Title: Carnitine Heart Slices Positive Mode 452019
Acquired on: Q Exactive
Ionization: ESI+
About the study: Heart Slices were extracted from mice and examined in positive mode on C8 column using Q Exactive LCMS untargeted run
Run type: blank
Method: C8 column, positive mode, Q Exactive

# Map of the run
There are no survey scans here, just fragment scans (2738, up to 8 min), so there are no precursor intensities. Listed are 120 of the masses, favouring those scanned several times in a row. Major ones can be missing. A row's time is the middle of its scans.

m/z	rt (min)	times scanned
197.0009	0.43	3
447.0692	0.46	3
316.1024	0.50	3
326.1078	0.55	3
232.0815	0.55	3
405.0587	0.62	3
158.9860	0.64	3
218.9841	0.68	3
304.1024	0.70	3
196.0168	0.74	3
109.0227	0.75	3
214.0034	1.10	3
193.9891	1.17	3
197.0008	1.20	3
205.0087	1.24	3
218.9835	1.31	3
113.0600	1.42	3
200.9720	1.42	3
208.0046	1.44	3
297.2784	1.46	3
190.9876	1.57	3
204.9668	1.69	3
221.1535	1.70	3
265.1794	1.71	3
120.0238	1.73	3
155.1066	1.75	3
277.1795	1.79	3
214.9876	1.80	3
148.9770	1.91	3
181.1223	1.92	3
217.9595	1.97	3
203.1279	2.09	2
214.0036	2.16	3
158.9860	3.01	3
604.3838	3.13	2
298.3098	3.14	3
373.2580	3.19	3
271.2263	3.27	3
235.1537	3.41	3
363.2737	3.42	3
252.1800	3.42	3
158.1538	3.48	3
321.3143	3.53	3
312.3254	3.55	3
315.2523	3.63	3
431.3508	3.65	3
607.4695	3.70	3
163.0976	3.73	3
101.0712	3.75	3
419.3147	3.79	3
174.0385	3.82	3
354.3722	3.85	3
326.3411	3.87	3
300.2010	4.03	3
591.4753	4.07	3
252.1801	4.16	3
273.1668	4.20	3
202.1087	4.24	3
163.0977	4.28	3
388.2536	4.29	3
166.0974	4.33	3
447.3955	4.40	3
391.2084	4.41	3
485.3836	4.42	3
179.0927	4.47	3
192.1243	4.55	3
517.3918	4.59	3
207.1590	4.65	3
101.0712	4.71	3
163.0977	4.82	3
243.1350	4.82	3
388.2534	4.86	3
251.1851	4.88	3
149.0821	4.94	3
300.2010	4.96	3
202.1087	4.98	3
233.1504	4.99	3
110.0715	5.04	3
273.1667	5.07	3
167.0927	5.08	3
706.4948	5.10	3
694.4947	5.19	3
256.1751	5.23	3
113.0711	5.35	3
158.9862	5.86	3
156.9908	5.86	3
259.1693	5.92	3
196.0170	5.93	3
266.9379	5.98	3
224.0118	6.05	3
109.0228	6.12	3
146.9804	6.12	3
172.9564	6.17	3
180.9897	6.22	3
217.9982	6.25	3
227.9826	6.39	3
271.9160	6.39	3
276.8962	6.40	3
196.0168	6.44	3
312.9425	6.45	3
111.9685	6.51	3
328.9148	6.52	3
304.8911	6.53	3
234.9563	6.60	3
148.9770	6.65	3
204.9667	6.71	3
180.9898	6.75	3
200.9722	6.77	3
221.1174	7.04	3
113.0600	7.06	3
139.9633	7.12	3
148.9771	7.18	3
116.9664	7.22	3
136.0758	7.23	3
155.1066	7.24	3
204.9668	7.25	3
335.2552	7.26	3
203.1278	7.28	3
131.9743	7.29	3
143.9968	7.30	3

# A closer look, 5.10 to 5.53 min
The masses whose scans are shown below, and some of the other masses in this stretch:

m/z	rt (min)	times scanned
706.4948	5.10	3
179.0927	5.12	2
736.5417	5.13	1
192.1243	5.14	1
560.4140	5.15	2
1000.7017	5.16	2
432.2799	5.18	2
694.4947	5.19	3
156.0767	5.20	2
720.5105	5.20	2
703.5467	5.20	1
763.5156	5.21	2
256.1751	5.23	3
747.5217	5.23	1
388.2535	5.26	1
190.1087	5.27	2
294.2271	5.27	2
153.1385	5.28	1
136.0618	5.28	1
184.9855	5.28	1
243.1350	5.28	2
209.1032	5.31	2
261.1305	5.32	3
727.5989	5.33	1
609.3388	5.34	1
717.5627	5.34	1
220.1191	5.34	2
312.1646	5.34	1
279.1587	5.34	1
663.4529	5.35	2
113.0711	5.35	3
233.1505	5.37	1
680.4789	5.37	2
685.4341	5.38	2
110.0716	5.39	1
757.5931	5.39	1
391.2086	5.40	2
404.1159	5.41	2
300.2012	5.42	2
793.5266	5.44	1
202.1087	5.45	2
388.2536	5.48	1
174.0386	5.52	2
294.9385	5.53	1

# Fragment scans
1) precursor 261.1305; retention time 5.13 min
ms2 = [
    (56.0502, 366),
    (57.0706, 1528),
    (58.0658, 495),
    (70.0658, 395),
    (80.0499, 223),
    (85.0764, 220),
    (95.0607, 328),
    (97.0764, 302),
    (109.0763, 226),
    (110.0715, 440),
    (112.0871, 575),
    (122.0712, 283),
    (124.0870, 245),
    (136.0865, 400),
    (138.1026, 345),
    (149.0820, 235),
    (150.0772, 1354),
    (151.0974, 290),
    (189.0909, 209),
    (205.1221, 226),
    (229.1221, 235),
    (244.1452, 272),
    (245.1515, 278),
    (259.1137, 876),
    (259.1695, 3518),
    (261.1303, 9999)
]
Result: Low-mass fragments fit 138.1026 C7H12N3+, 136.0865 C7H10N3+, 124.0870 C6H10N3+, 122.0712 C6H8N3+, 112.0871 C5H10N3+, 110.0715 C5H8N3+, 109.0763 C6H9N2+, 58.0658 C3H8N+, 57.0706 C4H9+, 56.0502 C3H6N+.

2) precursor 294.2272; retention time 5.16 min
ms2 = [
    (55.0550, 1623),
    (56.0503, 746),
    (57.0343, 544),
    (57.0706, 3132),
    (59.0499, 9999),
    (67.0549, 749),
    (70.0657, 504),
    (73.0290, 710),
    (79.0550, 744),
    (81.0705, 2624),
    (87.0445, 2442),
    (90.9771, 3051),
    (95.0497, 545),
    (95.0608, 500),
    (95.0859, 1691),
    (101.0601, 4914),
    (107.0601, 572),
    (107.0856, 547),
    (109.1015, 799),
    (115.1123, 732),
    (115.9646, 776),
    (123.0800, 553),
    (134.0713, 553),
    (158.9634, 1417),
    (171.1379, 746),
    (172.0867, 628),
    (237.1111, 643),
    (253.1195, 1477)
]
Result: Ion formula probably C14H32NO5+. This ion alone may not settle the call.
Assigned peaks:
55.0550 = C4H7+
57.0343 = C3H5O+
57.0706 = C4H9+
59.0499 = C3H7O+
67.0549 = C5H7+
73.0290 = C3H5O2+
79.0550 = C6H7+
81.0705 = C6H9+
87.0445 = C4H7O2+
95.0497 = C6H7O+
95.0859 = C7H11+
101.0601 = C5H9O2+
107.0856 = C8H11+
109.1015 = C8H13+
115.1123 = C7H15O+
123.0800 = C8H11O+

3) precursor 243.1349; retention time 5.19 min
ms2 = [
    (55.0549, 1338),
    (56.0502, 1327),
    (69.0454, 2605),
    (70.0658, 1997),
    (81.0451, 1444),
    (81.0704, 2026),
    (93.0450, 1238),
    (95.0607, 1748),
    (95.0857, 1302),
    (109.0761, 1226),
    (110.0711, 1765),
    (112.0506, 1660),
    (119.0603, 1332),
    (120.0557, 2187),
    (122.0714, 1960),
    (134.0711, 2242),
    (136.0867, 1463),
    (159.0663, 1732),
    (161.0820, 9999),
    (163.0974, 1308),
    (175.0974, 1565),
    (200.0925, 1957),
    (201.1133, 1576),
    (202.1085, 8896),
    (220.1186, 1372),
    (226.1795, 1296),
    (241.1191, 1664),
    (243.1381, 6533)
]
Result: Formula candidates: C12H15N6+ 0.41. Low-mass fragments fit 136.0867 C7H10N3+, 134.0711 C7H8N3+, 122.0714 C6H8N3+, 120.0557 C6H6N3+, 110.0711 C5H8N3+, 109.0761 C6H9N2+, 95.0857 C7H11+, 95.0607 C5H7N2+, 93.0450 C5H5N2+, 81.0704 C6H9+, 81.0451 C4H5N2+, 70.0658 C4H8N+, 69.0454 C3H5N2+, 55.0549 C4H7+. Possible markers: 110.0711 (histidine immonium), 70.0658 (proline immonium).

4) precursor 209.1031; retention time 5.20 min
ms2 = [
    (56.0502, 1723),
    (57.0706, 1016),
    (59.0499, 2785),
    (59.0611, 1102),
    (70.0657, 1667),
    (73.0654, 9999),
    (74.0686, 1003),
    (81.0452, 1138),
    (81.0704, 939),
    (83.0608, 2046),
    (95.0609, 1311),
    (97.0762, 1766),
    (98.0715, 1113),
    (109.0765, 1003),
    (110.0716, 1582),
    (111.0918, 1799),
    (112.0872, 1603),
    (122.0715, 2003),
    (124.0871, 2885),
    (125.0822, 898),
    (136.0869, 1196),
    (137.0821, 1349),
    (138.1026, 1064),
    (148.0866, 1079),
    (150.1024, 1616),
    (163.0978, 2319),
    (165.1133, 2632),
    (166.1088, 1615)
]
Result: The ion is C9H13N4O2+. This scan alone may not settle the call.
Assigned peaks:
56.0502 = C3H6N+
57.0706 = C4H9+
59.0499 = C3H7O+
59.0611 = C2H7N2+
70.0657 = C4H8N+
73.0654 = C4H9O+
81.0452 = C4H5N2+
81.0704 = C6H9+
83.0608 = C4H7N2+
95.0609 = C5H7N2+
97.0762 = C5H9N2+
98.0715 = C4H8N3+
109.0765 = C6H9N2+
110.0716 = C5H8N3+ (C4H5NO2 lost)
111.0918 = C6H11N2+ (C3H2N2O2 lost)
112.0872 = C5H10N3+ (C4H3NO2 lost)
122.0715 = C6H8N3+ (C3H5NO2 lost)
124.0871 = C6H10N3+ (C3H3NO2 lost)
125.0822 = C5H9N4+ (C4H4O2 lost)
136.0869 = C7H10N3+ (C2H3NO2 lost)
137.0821 = C6H9N4+ (C3H4O2 lost)
138.1026 = C7H12N3+ (C2HNO2 lost)
148.0866 = C8H10N3+ (CH3NO2 lost)
150.1024 = C8H12N3+ (CHNO2 lost)
163.0978 = C8H11N4+ (CH2O2 lost)
165.1133 = C8H13N4+ (CO2 lost)
Possible structures for C9H14N4O3 [M+H-H2O]+ (probability):
Carnosine, NCCC(=O)NC(Cc1cnc[nH]1)C(=O)O 20%
something else 80%

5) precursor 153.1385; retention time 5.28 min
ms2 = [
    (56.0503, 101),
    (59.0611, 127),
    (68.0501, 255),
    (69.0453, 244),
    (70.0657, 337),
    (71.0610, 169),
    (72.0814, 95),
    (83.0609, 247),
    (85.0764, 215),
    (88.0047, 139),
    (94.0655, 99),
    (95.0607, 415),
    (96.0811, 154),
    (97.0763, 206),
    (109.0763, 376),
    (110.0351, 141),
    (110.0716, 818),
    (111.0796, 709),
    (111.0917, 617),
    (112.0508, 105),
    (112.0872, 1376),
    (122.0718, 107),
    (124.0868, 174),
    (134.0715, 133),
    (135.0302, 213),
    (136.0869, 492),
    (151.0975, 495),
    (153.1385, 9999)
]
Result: The ion is C9H17N2+.

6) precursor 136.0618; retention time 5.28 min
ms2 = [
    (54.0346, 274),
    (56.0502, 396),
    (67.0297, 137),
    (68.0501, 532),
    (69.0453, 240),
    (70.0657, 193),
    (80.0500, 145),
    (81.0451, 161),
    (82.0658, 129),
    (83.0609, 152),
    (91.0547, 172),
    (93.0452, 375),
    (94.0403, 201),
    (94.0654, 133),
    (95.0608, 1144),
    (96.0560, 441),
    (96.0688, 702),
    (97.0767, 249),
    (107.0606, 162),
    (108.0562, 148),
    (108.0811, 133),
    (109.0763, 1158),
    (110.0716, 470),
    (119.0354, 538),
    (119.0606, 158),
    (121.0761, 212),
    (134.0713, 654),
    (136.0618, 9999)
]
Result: The ion is C5H6N5+.

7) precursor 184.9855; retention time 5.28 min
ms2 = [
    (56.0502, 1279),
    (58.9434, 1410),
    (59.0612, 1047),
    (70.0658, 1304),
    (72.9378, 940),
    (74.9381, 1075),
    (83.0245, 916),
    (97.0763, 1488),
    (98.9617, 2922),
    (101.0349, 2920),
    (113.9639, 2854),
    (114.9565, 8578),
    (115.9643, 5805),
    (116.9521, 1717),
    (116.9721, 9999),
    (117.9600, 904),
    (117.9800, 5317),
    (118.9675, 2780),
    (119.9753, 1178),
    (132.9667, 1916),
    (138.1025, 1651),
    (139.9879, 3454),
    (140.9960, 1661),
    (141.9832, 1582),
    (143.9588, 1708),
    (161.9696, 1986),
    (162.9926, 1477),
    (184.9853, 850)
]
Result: Reads as inorganic or metal-containing ion.

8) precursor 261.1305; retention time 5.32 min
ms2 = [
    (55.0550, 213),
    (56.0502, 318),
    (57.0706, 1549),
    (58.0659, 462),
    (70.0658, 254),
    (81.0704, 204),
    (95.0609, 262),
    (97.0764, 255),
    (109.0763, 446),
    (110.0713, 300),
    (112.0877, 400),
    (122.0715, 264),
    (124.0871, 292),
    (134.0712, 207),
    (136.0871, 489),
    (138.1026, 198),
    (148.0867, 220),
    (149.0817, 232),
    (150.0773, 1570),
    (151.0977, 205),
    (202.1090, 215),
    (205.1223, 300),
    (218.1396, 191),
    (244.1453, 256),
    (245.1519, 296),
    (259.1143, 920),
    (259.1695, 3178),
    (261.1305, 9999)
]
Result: Ion formula probably C10H22NaO6+. This ion alone may not settle the call.

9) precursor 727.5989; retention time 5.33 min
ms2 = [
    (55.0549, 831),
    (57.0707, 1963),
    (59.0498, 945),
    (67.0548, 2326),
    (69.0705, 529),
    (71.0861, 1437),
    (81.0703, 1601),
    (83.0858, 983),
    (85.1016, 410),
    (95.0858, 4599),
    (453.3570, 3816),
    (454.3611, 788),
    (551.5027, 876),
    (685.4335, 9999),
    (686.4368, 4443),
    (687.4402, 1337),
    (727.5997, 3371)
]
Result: Low-mass fragments fit 95.0858 C7H11+, 83.0858 C6H11+, 81.0703 C6H9+, 71.0861 C5H11+, 69.0705 C5H9+, 67.0548 C5H7+, 59.0498 C3H7O+, 55.0549 C4H7+.

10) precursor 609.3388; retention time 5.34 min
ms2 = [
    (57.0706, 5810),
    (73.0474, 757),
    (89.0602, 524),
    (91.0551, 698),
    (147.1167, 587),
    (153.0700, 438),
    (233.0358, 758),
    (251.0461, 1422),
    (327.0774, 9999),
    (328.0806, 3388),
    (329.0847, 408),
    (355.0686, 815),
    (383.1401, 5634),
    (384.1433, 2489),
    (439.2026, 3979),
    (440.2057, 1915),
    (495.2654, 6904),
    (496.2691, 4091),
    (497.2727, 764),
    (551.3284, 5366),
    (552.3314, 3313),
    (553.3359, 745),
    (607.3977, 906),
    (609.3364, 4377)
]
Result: Reads as siloxane background ion. This scan alone may not settle the call.

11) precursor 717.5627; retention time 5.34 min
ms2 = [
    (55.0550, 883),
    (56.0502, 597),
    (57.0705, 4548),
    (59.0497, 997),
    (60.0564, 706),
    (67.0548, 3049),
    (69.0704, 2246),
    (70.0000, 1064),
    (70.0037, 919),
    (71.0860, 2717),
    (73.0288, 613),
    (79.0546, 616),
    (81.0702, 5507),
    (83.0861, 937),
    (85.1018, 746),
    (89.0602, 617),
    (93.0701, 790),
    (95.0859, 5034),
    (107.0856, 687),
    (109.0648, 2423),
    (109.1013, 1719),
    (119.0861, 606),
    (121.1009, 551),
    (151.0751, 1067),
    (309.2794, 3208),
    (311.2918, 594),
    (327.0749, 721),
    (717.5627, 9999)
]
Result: Formula candidates: C39H77N2O9+ 0.23. Low-mass fragments fit 121.1009 C9H13+, 119.0861 C9H11+, 109.1013 C8H13+, 109.0648 C7H9O+, 107.0856 C8H11+, 95.0859 C7H11+, 93.0701 C7H9+, 89.0602 C4H9O2+, 85.1018 C6H13+, 83.0861 C6H11+, 81.0702 C6H9+, 79.0546 C6H7+, 73.0288 C3H5O2+, 71.0860 C5H11+, 69.0704 C5H9+, 67.0548 C5H7+, 59.0497 C3H7O+, 57.0705 C4H9+, 56.0502 C3H6N+, 55.0550 C4H7+.

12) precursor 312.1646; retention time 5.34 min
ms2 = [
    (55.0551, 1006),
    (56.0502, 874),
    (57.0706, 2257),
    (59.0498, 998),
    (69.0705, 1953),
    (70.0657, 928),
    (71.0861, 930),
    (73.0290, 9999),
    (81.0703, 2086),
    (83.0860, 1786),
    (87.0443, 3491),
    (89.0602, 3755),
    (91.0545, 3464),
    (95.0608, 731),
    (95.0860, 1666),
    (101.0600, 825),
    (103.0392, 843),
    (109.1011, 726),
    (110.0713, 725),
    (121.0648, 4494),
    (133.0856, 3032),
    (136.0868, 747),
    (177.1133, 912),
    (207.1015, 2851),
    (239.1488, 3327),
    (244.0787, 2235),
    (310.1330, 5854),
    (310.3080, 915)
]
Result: Low-mass fragments fit 136.0868 C7H10N3+, 121.0648 C8H9O+, 110.0713 C5H8N3+, 109.1011 C8H13+, 103.0392 C4H7O3+, 101.0600 C5H9O2+, 95.0860 C7H11+, 95.0608 C5H7N2+, 91.0545 C7H7+, 89.0602 C4H9O2+, 87.0443 C4H7O2+, 83.0860 C6H11+, 81.0703 C6H9+, 73.0290 C3H5O2+, 71.0861 C5H11+, 70.0657 C4H8N+, 69.0705 C5H9+, 59.0498 C3H7O+, 57.0706 C4H9+, 56.0502 C3H6N+. Possible markers: 91.0545 (benzyl or tropylium), 89.0602 (polyethylene glycol unit).

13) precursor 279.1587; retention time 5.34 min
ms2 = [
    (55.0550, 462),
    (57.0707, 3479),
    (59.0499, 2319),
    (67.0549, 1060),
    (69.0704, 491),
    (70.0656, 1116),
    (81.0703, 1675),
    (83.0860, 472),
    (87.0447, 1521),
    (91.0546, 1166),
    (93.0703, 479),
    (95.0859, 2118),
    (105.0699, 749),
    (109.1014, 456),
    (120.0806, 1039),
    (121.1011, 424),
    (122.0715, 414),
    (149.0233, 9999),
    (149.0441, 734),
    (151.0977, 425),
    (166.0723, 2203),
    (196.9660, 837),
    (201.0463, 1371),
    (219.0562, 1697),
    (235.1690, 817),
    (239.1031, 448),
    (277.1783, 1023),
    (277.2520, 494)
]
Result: Low-mass fragments fit 120.0806 C8H10N+, 105.0699 C8H9+, 95.0859 C7H11+, 91.0546 C7H7+, 87.0447 C4H7O2+, 81.0703 C6H9+, 70.0656 C4H8N+, 67.0549 C5H7+, 59.0499 C3H7O+.

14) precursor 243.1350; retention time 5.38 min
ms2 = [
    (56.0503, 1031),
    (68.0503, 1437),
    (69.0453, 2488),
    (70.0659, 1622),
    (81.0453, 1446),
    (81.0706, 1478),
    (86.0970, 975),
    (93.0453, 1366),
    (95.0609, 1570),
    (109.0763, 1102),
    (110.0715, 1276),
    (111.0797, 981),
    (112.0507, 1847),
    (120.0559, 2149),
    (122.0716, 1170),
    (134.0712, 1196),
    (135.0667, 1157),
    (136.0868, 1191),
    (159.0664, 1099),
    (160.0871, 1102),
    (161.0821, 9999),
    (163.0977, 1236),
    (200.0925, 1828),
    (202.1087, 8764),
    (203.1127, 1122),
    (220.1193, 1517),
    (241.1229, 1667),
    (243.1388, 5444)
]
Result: Formula candidates: C12H15N6+ 0.56. If C12H15N6+: peaks explained: 202.1087 C10H12N5+, 200.0925 C10H10N5+, 163.0977 C8H11N4+, 161.0821 C8H9N4+, 160.0871 C9H10N3+, 159.0664 C8H7N4+, 136.0868 C7H10N3+, 135.0667 C6H7N4+, 134.0712 C7H8N3+, 122.0716 C6H8N3+, 120.0559 C6H6N3+, 110.0715 C5H8N3+, 109.0763 C6H9N2+, 95.0609 C5H7N2+, 93.0453 C5H5N2+, 81.0706 C6H9+, 81.0453 C4H5N2+, 70.0659 C4H8N+, 69.0453 C3H5N2+, 68.0503 C4H6N+, 56.0503 C3H6N+.

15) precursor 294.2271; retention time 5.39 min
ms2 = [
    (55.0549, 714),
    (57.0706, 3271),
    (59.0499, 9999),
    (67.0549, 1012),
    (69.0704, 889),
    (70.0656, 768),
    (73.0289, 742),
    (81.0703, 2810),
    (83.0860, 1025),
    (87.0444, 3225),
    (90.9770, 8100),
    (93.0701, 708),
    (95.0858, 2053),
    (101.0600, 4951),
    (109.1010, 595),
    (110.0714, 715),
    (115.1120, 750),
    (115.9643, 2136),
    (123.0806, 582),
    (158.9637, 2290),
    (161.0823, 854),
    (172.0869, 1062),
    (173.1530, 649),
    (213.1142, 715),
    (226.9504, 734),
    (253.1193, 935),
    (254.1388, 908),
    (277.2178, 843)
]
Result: Ion formula probably C14H32NO5+. This ion alone may not settle the call.
Assigned peaks:
55.0549 = C4H7+
57.0706 = C4H9+
59.0499 = C3H7O+
67.0549 = C5H7+
69.0704 = C5H9+
73.0289 = C3H5O2+
81.0703 = C6H9+
83.0860 = C6H11+
87.0444 = C4H7O2+
93.0701 = C7H9+
95.0858 = C7H11+
101.0600 = C5H9O2+
109.1010 = C8H13+
115.1120 = C7H15O+
123.0806 = C8H11O+
173.1530 = C10H21O2+

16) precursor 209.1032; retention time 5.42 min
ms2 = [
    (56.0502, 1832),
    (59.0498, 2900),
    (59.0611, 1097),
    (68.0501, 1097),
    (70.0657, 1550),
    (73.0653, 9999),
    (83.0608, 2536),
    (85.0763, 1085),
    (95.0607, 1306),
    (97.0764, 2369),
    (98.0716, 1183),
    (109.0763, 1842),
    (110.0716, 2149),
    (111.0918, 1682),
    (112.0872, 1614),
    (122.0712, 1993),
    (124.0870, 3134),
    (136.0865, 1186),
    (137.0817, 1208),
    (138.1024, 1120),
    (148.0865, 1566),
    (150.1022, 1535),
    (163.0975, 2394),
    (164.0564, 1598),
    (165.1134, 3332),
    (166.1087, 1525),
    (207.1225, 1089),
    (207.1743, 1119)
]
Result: Ion formula probably C9H13N4O2+. This scan alone may not settle the call.
Assigned peaks:
56.0502 = C3H6N+
59.0498 = C3H7O+
59.0611 = C2H7N2+
68.0501 = C4H6N+
70.0657 = C4H8N+
73.0653 = C4H9O+
83.0608 = C4H7N2+
85.0763 = C4H9N2+
95.0607 = C5H7N2+
97.0764 = C5H9N2+
98.0716 = C4H8N3+
109.0763 = C6H9N2+
110.0716 = C5H8N3+ (C4H5NO2 lost)
111.0918 = C6H11N2+ (C3H2N2O2 lost)
112.0872 = C5H10N3+ (C4H3NO2 lost)
122.0712 = C6H8N3+ (C3H5NO2 lost)
124.0870 = C6H10N3+ (C3H3NO2 lost)
136.0865 = C7H10N3+ (C2H3NO2 lost)
137.0817 = C6H9N4+ (C3H4O2 lost)
138.1024 = C7H12N3+ (C2HNO2 lost)
148.0865 = C8H10N3+ (CH3NO2 lost)
150.1022 = C8H12N3+ (CHNO2 lost)
163.0975 = C8H11N4+ (CH2O2 lost)
165.1134 = C8H13N4+ (CO2 lost)

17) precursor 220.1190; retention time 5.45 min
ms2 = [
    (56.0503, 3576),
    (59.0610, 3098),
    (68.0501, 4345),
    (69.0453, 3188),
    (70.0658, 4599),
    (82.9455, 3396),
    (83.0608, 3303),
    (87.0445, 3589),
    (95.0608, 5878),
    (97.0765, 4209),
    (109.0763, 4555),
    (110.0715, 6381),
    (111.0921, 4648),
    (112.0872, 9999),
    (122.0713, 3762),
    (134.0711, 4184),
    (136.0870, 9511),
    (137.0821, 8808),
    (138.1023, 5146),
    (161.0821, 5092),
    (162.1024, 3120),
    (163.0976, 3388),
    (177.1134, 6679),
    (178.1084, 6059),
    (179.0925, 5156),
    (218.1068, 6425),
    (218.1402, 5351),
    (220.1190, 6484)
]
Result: Ion formula probably C10H14N5O+.
Assigned peaks:
56.0503 = C3H6N+
59.0610 = C2H7N2+
68.0501 = C4H6N+
69.0453 = C3H5N2+
70.0658 = C4H8N+
83.0608 = C4H7N2+
95.0608 = C5H7N2+
97.0765 = C5H9N2+
109.0763 = C6H9N2+
110.0715 = C5H8N3+
111.0921 = C6H11N2+
112.0872 = C5H10N3+
122.0713 = C6H8N3+ (C4H6N2O lost)
134.0711 = C7H8N3+ (C3H6N2O lost)
136.0870 = C7H10N3+ (C3H4N2O lost)
137.0821 = C6H9N4+ (C4H5NO lost)
138.1023 = C7H12N3+ (C3H2N2O lost)
161.0821 = C8H9N4+ (C2H5NO lost)
162.1024 = C9H12N3+ (CH2N2O lost)
163.0976 = C8H11N4+ (C2H3NO lost)
178.1084 = C8H12N5+ (C2H2O lost)
179.0925 = C8H11N4O+ (C2H3N lost)
220.1190 = C10H14N5O+ (precursor)

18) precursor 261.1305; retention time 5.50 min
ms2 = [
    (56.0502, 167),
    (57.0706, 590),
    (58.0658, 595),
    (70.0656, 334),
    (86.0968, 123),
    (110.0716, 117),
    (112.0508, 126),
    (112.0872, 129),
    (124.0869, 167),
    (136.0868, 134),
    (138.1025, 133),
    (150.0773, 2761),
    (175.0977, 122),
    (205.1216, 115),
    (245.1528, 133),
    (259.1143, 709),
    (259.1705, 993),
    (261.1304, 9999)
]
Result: Low-mass fragments fit 124.0869 C6H10N3+, 58.0658 C3H8N+, 57.0706 C4H9+, 56.0502 C3H6N+.

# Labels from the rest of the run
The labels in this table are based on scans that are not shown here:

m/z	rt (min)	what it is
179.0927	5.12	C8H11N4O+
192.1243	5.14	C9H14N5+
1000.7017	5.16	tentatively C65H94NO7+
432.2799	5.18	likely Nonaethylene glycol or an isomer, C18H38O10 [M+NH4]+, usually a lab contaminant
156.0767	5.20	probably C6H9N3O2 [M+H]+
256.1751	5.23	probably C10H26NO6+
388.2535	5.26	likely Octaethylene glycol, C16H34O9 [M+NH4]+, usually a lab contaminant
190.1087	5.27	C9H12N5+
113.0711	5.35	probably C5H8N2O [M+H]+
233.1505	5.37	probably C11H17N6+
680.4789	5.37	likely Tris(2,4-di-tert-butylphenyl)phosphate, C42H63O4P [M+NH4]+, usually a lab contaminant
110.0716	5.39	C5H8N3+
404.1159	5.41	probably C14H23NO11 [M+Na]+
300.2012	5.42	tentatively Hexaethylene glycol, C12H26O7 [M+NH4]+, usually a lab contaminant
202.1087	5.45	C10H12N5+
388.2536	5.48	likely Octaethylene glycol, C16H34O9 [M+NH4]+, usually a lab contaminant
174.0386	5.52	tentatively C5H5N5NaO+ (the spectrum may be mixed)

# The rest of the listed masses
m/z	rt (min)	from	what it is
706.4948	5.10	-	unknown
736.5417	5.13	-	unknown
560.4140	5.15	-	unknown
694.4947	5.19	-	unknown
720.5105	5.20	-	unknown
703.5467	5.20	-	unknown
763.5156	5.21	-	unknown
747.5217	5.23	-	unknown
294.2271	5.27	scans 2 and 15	tentatively C14H32NO5+
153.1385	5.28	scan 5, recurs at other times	probably C9H17N2+ (perhaps background, or a peak's tail)
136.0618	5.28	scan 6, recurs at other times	probably C5H6N5+ (perhaps background, or a peak's tail)
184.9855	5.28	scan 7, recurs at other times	probably an inorganic or metal-containing ion (perhaps background, or a peak's tail)
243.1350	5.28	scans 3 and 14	unknown
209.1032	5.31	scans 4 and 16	probably C9H13N4O2+
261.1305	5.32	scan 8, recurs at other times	tentatively C10H22NaO6+ (perhaps background, or a peak's tail)
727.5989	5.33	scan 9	unknown
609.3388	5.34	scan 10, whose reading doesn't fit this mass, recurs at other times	unknown (perhaps background, or a peak's tail)
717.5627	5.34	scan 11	unknown
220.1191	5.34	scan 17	tentatively C10H14N5O+
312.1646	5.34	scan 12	unknown
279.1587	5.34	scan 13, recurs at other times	unknown (perhaps background, or a peak's tail)
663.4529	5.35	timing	probably [M+H]+ of the molecule that gives 680.4789 (likely Tris(2,4-di-tert-butylphenyl)phosphate), usually a lab contaminant
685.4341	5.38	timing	probably [M+Na]+ of the molecule that gives 680.4789 (likely Tris(2,4-di-tert-butylphenyl)phosphate), usually a lab contaminant
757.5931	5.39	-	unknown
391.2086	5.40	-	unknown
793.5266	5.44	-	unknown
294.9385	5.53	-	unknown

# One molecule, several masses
- At 5.37 min, 3 masses probably come from one molecule, likely Tris(2,4-di-tert-butylphenyl)phosphate (C42H63O4P), usually a lab contaminant: 680.4789 [M+NH4]+, 663.4529 [M+H]+ and 685.4341 [M+Na]+.